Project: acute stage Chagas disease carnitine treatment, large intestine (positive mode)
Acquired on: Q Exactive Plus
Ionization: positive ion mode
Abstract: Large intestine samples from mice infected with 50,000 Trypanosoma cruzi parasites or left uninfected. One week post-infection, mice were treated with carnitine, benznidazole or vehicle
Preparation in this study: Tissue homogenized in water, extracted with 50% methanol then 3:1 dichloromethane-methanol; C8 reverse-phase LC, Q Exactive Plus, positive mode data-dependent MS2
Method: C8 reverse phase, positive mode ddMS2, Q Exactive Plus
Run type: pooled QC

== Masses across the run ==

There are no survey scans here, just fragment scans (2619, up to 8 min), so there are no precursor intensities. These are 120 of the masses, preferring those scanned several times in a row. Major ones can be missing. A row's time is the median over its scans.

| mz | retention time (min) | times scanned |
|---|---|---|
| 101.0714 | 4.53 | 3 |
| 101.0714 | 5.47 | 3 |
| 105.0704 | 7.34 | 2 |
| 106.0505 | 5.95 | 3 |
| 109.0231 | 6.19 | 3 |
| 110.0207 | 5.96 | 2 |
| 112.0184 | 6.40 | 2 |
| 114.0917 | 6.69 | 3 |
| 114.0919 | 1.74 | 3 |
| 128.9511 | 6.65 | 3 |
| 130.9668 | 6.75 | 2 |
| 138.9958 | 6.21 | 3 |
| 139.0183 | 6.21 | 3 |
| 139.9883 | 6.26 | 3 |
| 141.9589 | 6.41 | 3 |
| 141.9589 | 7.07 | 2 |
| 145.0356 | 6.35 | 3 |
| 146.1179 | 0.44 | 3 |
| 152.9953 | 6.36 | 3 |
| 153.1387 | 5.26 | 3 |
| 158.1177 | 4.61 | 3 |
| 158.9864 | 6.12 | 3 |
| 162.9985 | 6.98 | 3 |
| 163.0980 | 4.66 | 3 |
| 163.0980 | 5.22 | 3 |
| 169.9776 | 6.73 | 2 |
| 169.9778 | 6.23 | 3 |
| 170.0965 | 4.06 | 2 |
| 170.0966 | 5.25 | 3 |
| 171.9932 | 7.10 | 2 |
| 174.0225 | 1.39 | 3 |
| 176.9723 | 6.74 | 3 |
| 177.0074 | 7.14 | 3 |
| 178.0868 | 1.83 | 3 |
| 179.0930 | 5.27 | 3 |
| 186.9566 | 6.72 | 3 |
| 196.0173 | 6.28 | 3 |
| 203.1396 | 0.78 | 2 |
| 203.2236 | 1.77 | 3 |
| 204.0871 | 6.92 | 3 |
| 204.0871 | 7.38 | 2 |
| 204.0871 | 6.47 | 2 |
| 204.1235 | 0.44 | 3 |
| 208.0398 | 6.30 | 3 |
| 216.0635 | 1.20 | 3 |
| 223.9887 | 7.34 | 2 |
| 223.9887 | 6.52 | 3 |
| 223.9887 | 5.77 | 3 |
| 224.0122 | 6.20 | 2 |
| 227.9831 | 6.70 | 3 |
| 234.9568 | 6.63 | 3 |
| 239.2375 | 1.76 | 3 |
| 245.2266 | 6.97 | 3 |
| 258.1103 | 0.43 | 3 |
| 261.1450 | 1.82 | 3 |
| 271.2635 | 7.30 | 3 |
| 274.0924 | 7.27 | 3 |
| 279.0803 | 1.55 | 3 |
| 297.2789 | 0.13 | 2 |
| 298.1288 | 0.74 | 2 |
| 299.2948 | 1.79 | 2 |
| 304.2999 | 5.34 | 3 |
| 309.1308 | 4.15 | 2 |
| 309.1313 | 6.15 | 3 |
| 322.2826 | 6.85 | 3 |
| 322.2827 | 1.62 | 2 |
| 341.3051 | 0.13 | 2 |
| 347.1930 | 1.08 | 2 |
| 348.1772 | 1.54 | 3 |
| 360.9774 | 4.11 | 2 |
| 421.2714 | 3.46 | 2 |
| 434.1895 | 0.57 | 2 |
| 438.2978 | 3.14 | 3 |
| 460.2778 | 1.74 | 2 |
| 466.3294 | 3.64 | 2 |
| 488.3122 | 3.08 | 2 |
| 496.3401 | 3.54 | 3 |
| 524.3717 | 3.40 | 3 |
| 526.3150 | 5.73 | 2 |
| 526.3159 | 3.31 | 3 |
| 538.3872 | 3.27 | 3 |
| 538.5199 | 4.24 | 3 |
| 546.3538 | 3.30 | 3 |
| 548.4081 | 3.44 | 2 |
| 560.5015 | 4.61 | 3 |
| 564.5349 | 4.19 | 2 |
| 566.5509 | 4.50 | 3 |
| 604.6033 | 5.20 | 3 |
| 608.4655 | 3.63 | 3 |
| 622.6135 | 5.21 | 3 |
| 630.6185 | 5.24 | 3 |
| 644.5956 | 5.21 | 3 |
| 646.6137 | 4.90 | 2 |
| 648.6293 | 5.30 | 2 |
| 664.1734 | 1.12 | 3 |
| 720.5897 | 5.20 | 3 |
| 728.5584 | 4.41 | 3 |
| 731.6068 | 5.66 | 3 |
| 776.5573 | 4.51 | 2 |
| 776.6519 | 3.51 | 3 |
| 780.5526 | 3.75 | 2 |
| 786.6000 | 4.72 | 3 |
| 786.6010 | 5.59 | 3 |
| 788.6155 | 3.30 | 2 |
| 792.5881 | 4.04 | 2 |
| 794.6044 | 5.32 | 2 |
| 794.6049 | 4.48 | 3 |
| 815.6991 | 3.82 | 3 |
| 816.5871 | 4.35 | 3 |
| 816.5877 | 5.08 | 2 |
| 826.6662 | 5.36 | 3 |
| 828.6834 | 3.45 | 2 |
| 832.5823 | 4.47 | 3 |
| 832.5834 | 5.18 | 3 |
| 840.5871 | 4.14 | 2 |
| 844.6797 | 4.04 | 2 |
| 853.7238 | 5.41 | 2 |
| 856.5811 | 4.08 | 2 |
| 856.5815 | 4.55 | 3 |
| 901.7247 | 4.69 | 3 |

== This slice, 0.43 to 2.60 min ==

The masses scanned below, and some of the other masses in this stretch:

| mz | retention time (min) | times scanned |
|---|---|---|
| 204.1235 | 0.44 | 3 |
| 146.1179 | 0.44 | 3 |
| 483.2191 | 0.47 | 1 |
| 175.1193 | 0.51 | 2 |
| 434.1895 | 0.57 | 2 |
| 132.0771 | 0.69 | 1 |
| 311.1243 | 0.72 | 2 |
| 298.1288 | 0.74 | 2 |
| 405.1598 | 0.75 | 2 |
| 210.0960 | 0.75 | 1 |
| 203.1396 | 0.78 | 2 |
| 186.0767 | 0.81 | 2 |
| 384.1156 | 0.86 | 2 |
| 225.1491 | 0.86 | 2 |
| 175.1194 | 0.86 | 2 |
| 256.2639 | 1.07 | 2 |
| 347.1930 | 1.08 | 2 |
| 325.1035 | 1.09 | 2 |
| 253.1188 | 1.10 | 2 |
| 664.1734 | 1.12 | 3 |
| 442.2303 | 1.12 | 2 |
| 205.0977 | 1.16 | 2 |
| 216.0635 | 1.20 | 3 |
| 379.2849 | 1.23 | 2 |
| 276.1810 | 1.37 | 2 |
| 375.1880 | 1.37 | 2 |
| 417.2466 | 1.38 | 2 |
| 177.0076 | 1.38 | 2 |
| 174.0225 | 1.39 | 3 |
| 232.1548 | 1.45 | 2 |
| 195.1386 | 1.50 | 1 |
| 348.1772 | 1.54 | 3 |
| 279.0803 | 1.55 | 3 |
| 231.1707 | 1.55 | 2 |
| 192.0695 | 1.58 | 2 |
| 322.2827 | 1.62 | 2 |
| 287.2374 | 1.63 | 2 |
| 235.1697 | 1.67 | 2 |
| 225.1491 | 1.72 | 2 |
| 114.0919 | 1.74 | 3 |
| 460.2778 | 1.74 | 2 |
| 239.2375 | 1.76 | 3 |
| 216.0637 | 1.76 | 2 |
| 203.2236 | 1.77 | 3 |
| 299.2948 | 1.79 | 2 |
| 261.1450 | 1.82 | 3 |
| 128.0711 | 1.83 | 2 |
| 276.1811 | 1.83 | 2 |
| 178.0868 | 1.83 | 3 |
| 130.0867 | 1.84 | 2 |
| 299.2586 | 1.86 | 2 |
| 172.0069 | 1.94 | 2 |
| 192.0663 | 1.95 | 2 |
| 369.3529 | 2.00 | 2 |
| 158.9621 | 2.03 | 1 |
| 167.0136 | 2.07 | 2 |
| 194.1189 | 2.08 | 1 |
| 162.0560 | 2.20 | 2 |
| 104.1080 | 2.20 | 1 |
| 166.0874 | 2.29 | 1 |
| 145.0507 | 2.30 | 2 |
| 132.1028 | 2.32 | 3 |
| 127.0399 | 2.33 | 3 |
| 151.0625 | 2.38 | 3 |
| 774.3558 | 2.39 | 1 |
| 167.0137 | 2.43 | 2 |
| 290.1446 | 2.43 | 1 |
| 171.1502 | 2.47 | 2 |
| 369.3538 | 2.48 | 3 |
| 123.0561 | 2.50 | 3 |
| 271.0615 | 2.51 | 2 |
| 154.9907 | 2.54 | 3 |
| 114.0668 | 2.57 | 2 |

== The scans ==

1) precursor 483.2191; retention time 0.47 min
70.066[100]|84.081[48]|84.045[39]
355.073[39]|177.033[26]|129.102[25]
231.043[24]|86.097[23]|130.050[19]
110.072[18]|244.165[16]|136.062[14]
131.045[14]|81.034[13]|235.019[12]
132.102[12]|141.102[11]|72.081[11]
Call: By mass alone: 130.050 C5H8NO3+, 86.097 C5H12N+, 84.081 C5H10N+, 84.045 C4H6NO+, 81.034 C5H5O+, 72.081 C4H10N+, 70.066 C4H8N+. Possible markers: 86.097 (leucine or isoleucine immonium), 84.081 (lysine or pipecolate immonium), 84.045 (glutamate or glutamine fragment).

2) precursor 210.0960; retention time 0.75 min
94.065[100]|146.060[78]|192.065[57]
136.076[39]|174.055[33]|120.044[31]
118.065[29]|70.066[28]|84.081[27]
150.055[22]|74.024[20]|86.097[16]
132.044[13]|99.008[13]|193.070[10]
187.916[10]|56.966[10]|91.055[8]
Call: [M+H]+ of C10H12N2O3, probably Kynurenine, Nc1ccccc1C(=O)CC(N)C(=O)O. The selected precursor is its M+1 isotope peak.

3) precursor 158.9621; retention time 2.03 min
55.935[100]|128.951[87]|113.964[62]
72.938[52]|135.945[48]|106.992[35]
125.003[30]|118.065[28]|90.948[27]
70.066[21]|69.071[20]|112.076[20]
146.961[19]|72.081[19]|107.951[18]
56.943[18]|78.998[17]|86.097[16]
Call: Reads as salt cluster ion.

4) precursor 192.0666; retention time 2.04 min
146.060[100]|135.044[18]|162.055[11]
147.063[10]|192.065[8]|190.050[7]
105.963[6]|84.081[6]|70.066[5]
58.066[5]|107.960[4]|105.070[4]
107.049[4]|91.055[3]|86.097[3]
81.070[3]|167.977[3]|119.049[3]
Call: [M+H]+ of C10H9NO3; best candidate, uncertain: 5-hydroxyindole-3-acetic acid, O=C(O)Cc1c[nH]c2ccc(O)cc12.
Ranked candidates for C10H9NO3 [M+H]+:
  5-hydroxyindole-3-acetic acid, O=C(O)Cc1c[nH]c2ccc(O)cc12: 0.51
  none of these: 0.49
Peaks:
  m/z 192.065 precursor
  m/z 162.055 C9H8NO2+
  m/z 146.060 C9H8NO+
  m/z 135.044 C8H7O2+

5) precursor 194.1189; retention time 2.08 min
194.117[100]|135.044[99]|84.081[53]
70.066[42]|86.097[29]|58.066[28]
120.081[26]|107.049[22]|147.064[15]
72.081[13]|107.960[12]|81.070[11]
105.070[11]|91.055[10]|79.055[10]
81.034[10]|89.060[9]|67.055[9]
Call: Tentative composition C11H16NO2+. This scan alone may not settle the call.
Peaks:
  m/z 194.117 precursor
  m/z 135.044 C8H7O2+
  m/z 120.081 C8H10N+
  m/z 107.049 C7H7O+
  m/z 105.070 C8H9+
  m/z 91.055 C7H7+
  m/z 86.097 C5H12N+
  m/z 84.081 C5H10N+
  m/z 81.070 C6H9+
  m/z 81.034 C5H5O+
  m/z 79.055 C6H7+
  m/z 72.081 C4H10N+
  m/z 70.066 C4H8N+
  m/z 67.055 C5H7+
  m/z 58.066 C3H8N+

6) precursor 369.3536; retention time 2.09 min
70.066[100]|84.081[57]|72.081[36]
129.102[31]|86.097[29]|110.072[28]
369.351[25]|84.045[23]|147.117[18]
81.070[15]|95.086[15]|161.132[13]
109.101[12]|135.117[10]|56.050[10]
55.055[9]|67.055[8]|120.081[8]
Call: By mass alone: 161.132 C12H17+, 147.117 C11H15+, 135.117 C10H15+, 120.081 C8H10N+, 110.072 C5H8N3+, 109.101 C8H13+, 95.086 C7H11+, 86.097 C5H12N+, 84.081 C5H10N+, 84.045 C4H6NO+, 81.070 C6H9+, 72.081 C4H10N+, 70.066 C4H8N+, 67.055 C5H7+, 56.050 C3H6N+, 55.055 C4H7+. Possible markers: 110.072 (histidine immonium), 86.097 (leucine or isoleucine immonium), 84.081 (lysine or pipecolate immonium).

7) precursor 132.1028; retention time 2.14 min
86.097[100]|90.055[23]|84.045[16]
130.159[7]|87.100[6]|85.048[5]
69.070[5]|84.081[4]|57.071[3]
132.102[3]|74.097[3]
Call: Tentatively Leucine, CC(C)CC(N)C(=O)O or a related isomer (C6H13NO2, [M+H]+).
Peaks:
  m/z 132.102 precursor
  m/z 90.055 C3H8NO2+
  m/z 86.097 C5H12N+
  m/z 84.081 C5H10N+
  m/z 84.045 C4H6NO+
  m/z 69.070 C5H9+

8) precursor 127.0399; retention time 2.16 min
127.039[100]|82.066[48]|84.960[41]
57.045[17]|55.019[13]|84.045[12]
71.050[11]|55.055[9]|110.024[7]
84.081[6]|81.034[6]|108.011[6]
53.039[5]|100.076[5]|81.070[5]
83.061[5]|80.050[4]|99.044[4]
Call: Losses from the precursor: CH2O2 to 81.034, C2H2O3 to 53.039. By mass alone: 99.044 C5H7O2+, 81.034 C5H5O+, 71.050 C4H7O+, 57.045 C2H5N2+, 55.055 C4H7+, 55.019 C3H3O+, 53.039 C4H5+.

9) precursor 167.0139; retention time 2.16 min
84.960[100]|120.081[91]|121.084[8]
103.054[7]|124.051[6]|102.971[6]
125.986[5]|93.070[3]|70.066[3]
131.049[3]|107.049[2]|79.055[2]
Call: Reads as calcium adduct ion (CaC5H7N2O2+). This scan alone may not settle the call.

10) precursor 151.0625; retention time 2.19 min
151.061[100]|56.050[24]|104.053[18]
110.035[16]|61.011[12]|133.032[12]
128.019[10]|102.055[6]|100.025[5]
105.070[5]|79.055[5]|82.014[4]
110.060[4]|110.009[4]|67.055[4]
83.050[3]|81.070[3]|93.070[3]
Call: Composition C6H7N4O+; not identified further.

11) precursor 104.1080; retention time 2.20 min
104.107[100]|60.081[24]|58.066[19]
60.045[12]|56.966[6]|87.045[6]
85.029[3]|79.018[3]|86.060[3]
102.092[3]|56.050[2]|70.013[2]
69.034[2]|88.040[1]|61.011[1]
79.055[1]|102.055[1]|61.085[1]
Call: Losses from the precursor: C2H6O to 58.066. By mass alone: 102.092 C5H12NO+, 60.081 C3H10N+, 60.045 C2H6NO+, 58.066 C3H8N+.

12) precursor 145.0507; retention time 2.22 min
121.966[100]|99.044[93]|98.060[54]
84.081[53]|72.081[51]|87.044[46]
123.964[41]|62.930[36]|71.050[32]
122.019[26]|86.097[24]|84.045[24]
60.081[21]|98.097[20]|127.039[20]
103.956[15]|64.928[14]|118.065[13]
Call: Losses from the precursor: CH2O2 to 99.044, C2H2O3 to 71.050. By mass alone: 99.044 C5H7O2+, 87.044 C4H7O2+, 84.045 C4H6NO+, 71.050 C4H7O+. Possible markers: 84.045 (glutamate or glutamine fragment).

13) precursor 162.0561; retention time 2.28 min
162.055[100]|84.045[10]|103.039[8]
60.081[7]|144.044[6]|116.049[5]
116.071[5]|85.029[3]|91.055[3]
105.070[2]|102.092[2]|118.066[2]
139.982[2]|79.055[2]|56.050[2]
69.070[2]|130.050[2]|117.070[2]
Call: Tentative composition C9H8NO2+.

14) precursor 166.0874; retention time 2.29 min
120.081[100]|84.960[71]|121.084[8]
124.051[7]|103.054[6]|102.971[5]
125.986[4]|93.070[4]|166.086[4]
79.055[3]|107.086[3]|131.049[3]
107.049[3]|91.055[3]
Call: [M+H]+ of C9H11NO2; best candidate, uncertain: Phenylalanine, NC(Cc1ccccc1)C(=O)O.
Ranked candidates for C9H11NO2 [M+H]+:
  Phenylalanine, NC(Cc1ccccc1)C(=O)O: 0.56
  none of these: 0.44
Peaks:
  m/z 166.086 precursor
  m/z 120.081 C8H10N+
  m/z 103.054 C8H7+

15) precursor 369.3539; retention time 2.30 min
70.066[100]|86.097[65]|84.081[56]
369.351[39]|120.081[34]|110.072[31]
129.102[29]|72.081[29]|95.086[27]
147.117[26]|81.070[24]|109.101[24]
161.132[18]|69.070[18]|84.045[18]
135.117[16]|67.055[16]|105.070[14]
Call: By mass alone: 161.132 C12H17+, 147.117 C11H15+, 135.117 C10H15+, 120.081 C8H10N+, 110.072 C5H8N3+, 109.101 C8H13+, 105.070 C8H9+, 95.086 C7H11+, 86.097 C5H12N+, 84.081 C5H10N+, 84.045 C4H6NO+, 81.070 C6H9+, 72.081 C4H10N+, 70.066 C4H8N+, 69.070 C5H9+, 67.055 C5H7+. Possible markers: 120.081 (phenylalanine immonium), 110.072 (histidine immonium), 86.097 (leucine or isoleucine immonium).

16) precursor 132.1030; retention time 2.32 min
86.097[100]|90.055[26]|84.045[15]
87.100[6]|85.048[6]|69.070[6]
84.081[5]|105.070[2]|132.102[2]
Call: Losses from the precursor: C3H6 to 90.055, CH2O2 to 86.097. By mass alone: 90.055 C3H8NO2+, 86.097 C5H12N+, 69.070 C5H9+. Possible markers: 86.097 (leucine or isoleucine immonium).

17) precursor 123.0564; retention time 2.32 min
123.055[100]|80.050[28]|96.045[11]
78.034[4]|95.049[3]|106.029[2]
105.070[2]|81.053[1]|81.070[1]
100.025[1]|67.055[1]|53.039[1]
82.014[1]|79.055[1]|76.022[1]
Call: Losses from the precursor: HCN to 96.045, HNCO to 80.050, CH3NO to 78.034. By mass alone: 96.045 C5H6NO+, 95.049 C6H7O+, 80.050 C5H6N+, 78.034 C5H4N+.

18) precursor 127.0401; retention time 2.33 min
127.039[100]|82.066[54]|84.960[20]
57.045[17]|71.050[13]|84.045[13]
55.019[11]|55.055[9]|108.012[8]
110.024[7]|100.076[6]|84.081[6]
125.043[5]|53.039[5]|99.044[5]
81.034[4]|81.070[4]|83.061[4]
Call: By mass alone: 99.044 C5H7O2+, 81.034 C5H5O+, 71.050 C4H7O+, 57.045 C2H5N2+, 55.055 C4H7+, 55.019 C3H3O+, 53.039 C4H5+.

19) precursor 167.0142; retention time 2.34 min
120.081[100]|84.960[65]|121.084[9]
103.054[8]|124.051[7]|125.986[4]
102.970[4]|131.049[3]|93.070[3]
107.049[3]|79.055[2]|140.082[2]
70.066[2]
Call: No annotation.

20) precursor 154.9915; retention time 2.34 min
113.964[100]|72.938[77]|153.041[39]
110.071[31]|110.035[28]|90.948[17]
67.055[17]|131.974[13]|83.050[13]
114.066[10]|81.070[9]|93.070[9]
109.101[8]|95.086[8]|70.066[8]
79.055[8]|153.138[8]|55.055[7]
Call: Reads as iron adduct ion (FeC4H7N2O+).

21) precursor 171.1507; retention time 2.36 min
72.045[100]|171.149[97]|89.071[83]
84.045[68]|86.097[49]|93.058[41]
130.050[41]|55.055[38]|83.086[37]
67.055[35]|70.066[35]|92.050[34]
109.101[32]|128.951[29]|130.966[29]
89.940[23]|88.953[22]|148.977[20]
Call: By mass alone: 109.101 C8H13+, 89.071 C3H9N2O+, 86.097 C5H12N+, 84.045 C4H6NO+, 83.086 C6H11+, 72.045 C3H6NO+, 70.066 C4H8N+, 67.055 C5H7+, 55.055 C4H7+. Possible markers: 86.097 (leucine or isoleucine immonium), 84.045 (glutamate or glutamine fragment), 70.066 (proline immonium).

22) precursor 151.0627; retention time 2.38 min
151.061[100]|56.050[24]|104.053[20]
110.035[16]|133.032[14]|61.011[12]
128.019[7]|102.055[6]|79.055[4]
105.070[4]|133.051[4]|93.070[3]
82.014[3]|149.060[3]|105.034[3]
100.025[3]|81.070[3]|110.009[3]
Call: By mass alone: 110.035 C4H4N3O+, 105.070 C8H9+, 93.070 C7H9+, 81.070 C6H9+, 79.055 C6H7+, 56.050 C3H6N+.

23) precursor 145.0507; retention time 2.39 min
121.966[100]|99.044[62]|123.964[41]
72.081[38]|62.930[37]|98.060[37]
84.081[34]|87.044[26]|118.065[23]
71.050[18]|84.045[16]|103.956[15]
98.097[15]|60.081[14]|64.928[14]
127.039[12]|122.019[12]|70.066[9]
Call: Losses from the precursor: CH2O2 to 99.044, C2H2O3 to 71.050. By mass alone: 99.044 C5H7O2+, 87.044 C4H7O2+, 84.045 C4H6NO+, 71.050 C4H7O+. Possible markers: 84.045 (glutamate or glutamine fragment).

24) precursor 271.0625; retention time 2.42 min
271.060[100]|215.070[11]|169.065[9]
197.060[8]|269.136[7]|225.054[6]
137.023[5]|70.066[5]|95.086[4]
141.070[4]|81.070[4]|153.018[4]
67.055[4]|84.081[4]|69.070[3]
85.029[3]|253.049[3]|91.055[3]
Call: By mass alone: 141.070 C11H9+, 95.086 C7H11+, 91.055 C7H7+, 85.029 C4H5O2+, 81.070 C6H9+, 70.066 C4H8N+, 69.070 C5H9+, 67.055 C5H7+. Possible markers: 91.055 (benzyl or tropylium), 70.066 (proline immonium).

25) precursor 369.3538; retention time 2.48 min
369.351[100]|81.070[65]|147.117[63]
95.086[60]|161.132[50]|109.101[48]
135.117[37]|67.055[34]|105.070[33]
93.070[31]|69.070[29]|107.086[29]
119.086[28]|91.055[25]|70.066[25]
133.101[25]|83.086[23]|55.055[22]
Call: By mass alone: 161.132 C12H17+, 147.117 C11H15+, 135.117 C10H15+, 133.101 C10H13+, 119.086 C9H11+, 109.101 C8H13+, 107.086 C8H11+, 105.070 C8H9+, 95.086 C7H11+, 93.070 C7H9+, 91.055 C7H7+, 83.086 C6H11+, 81.070 C6H9+, 70.066 C4H8N+, 69.070 C5H9+, 67.055 C5H7+, 55.055 C4H7+. Possible markers: 91.055 (benzyl or tropylium), 70.066 (proline immonium).

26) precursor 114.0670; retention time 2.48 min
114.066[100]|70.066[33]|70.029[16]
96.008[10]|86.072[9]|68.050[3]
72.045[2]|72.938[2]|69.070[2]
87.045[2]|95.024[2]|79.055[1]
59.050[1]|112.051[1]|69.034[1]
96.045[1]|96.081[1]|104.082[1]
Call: C4H8N3O+; most likely C4H7N3O as [M+H]+. No structure assigned.

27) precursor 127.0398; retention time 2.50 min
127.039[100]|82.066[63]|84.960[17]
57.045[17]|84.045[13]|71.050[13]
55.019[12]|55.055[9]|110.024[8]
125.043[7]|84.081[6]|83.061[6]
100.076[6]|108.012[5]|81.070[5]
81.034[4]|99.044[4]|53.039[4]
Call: Tentative composition C6H7O3+.

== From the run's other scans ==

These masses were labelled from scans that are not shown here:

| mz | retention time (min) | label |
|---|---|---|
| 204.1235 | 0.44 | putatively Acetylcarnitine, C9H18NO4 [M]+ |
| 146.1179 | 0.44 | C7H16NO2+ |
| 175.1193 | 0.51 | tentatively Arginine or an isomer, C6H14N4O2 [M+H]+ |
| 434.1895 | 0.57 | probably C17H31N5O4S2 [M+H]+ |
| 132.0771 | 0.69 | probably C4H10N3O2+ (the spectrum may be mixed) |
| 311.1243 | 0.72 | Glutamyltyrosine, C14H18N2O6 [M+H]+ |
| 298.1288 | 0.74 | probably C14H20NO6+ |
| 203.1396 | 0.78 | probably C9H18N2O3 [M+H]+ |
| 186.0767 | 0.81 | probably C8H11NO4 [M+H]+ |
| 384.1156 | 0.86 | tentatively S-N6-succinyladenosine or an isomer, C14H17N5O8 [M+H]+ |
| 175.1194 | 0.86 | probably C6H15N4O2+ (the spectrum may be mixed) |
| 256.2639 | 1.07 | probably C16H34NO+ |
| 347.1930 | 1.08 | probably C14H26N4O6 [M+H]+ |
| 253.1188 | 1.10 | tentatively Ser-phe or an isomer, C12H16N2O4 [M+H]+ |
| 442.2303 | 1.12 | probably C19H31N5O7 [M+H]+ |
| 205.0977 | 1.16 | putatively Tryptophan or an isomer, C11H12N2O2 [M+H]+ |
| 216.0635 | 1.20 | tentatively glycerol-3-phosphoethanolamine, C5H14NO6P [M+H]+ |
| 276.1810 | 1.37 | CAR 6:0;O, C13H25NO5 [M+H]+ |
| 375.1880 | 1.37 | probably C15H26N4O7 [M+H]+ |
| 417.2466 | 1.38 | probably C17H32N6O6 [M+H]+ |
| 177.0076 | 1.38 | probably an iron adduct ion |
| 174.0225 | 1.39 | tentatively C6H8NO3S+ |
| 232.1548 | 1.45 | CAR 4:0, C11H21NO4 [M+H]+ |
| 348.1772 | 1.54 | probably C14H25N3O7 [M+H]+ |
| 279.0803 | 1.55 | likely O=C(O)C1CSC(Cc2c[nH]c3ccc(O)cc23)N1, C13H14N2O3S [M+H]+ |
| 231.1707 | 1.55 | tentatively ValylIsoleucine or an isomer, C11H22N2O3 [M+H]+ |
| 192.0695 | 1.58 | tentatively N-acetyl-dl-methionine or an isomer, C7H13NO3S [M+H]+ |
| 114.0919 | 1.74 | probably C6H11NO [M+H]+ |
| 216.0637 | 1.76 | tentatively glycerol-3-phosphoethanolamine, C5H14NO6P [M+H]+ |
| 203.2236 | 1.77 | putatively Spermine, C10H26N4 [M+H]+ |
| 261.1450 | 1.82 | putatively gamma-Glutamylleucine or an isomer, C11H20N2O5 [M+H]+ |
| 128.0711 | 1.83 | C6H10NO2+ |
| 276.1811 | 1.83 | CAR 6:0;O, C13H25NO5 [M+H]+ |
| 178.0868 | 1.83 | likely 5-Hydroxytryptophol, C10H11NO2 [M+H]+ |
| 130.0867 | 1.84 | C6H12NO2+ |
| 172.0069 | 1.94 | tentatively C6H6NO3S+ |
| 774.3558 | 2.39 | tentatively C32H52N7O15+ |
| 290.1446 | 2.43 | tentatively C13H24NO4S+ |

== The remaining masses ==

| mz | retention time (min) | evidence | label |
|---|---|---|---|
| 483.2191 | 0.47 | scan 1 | no label |
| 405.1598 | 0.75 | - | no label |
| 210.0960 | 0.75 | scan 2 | perhaps an isotope peak of C10H13N2O3+ |
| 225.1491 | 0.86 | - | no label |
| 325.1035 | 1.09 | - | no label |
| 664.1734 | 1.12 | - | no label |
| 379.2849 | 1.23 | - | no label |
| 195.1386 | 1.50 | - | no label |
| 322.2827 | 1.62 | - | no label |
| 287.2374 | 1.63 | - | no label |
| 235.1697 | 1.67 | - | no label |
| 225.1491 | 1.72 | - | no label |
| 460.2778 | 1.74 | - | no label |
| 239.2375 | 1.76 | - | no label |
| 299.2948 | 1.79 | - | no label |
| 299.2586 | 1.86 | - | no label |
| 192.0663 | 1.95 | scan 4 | tentatively 5-hydroxyindole-3-acetic acid, C10H9NO3 [M+H]+ |
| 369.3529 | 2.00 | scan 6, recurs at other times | no label (perhaps background, or a peak's tail) |
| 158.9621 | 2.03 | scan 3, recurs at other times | probably a salt cluster ion (perhaps background, or a peak's tail) |
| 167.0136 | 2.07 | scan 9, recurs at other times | probably a calcium adduct ion (perhaps background, or a peak's tail) |
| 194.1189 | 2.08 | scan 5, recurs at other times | tentatively C11H16NO2+ (perhaps background, or a peak's tail) |
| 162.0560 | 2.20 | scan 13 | tentatively C9H8NO2+ |
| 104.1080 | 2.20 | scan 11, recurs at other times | no label (perhaps background, or a peak's tail) |
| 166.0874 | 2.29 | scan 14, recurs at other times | tentatively Phenylalanine, C9H11NO2 [M+H]+ (perhaps background, or a peak's tail) |
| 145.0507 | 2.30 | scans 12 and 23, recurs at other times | no label (perhaps background, or a peak's tail) |
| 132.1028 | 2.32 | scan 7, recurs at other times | tentatively Leucine or an isomer, C6H13NO2 [M+H]+ (perhaps background, or a peak's tail) |
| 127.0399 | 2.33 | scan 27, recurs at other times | tentatively C6H7O3+ (perhaps background, or a peak's tail) |
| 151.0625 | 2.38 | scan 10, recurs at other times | probably C6H7N4O+ (perhaps background, or a peak's tail) |
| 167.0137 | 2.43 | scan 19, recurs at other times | no label (perhaps background, or a peak's tail) |
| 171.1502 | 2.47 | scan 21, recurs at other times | no label (perhaps background, or a peak's tail) |
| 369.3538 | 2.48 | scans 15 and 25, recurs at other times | no label (perhaps background, or a peak's tail) |
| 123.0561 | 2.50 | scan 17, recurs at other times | no label (perhaps background, or a peak's tail) |
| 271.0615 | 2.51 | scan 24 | no label |
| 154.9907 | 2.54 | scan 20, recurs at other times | probably an iron adduct ion (perhaps background, or a peak's tail) |
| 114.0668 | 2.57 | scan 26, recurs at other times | probably C4H7N3O [M+H]+ (perhaps background, or a peak's tail) |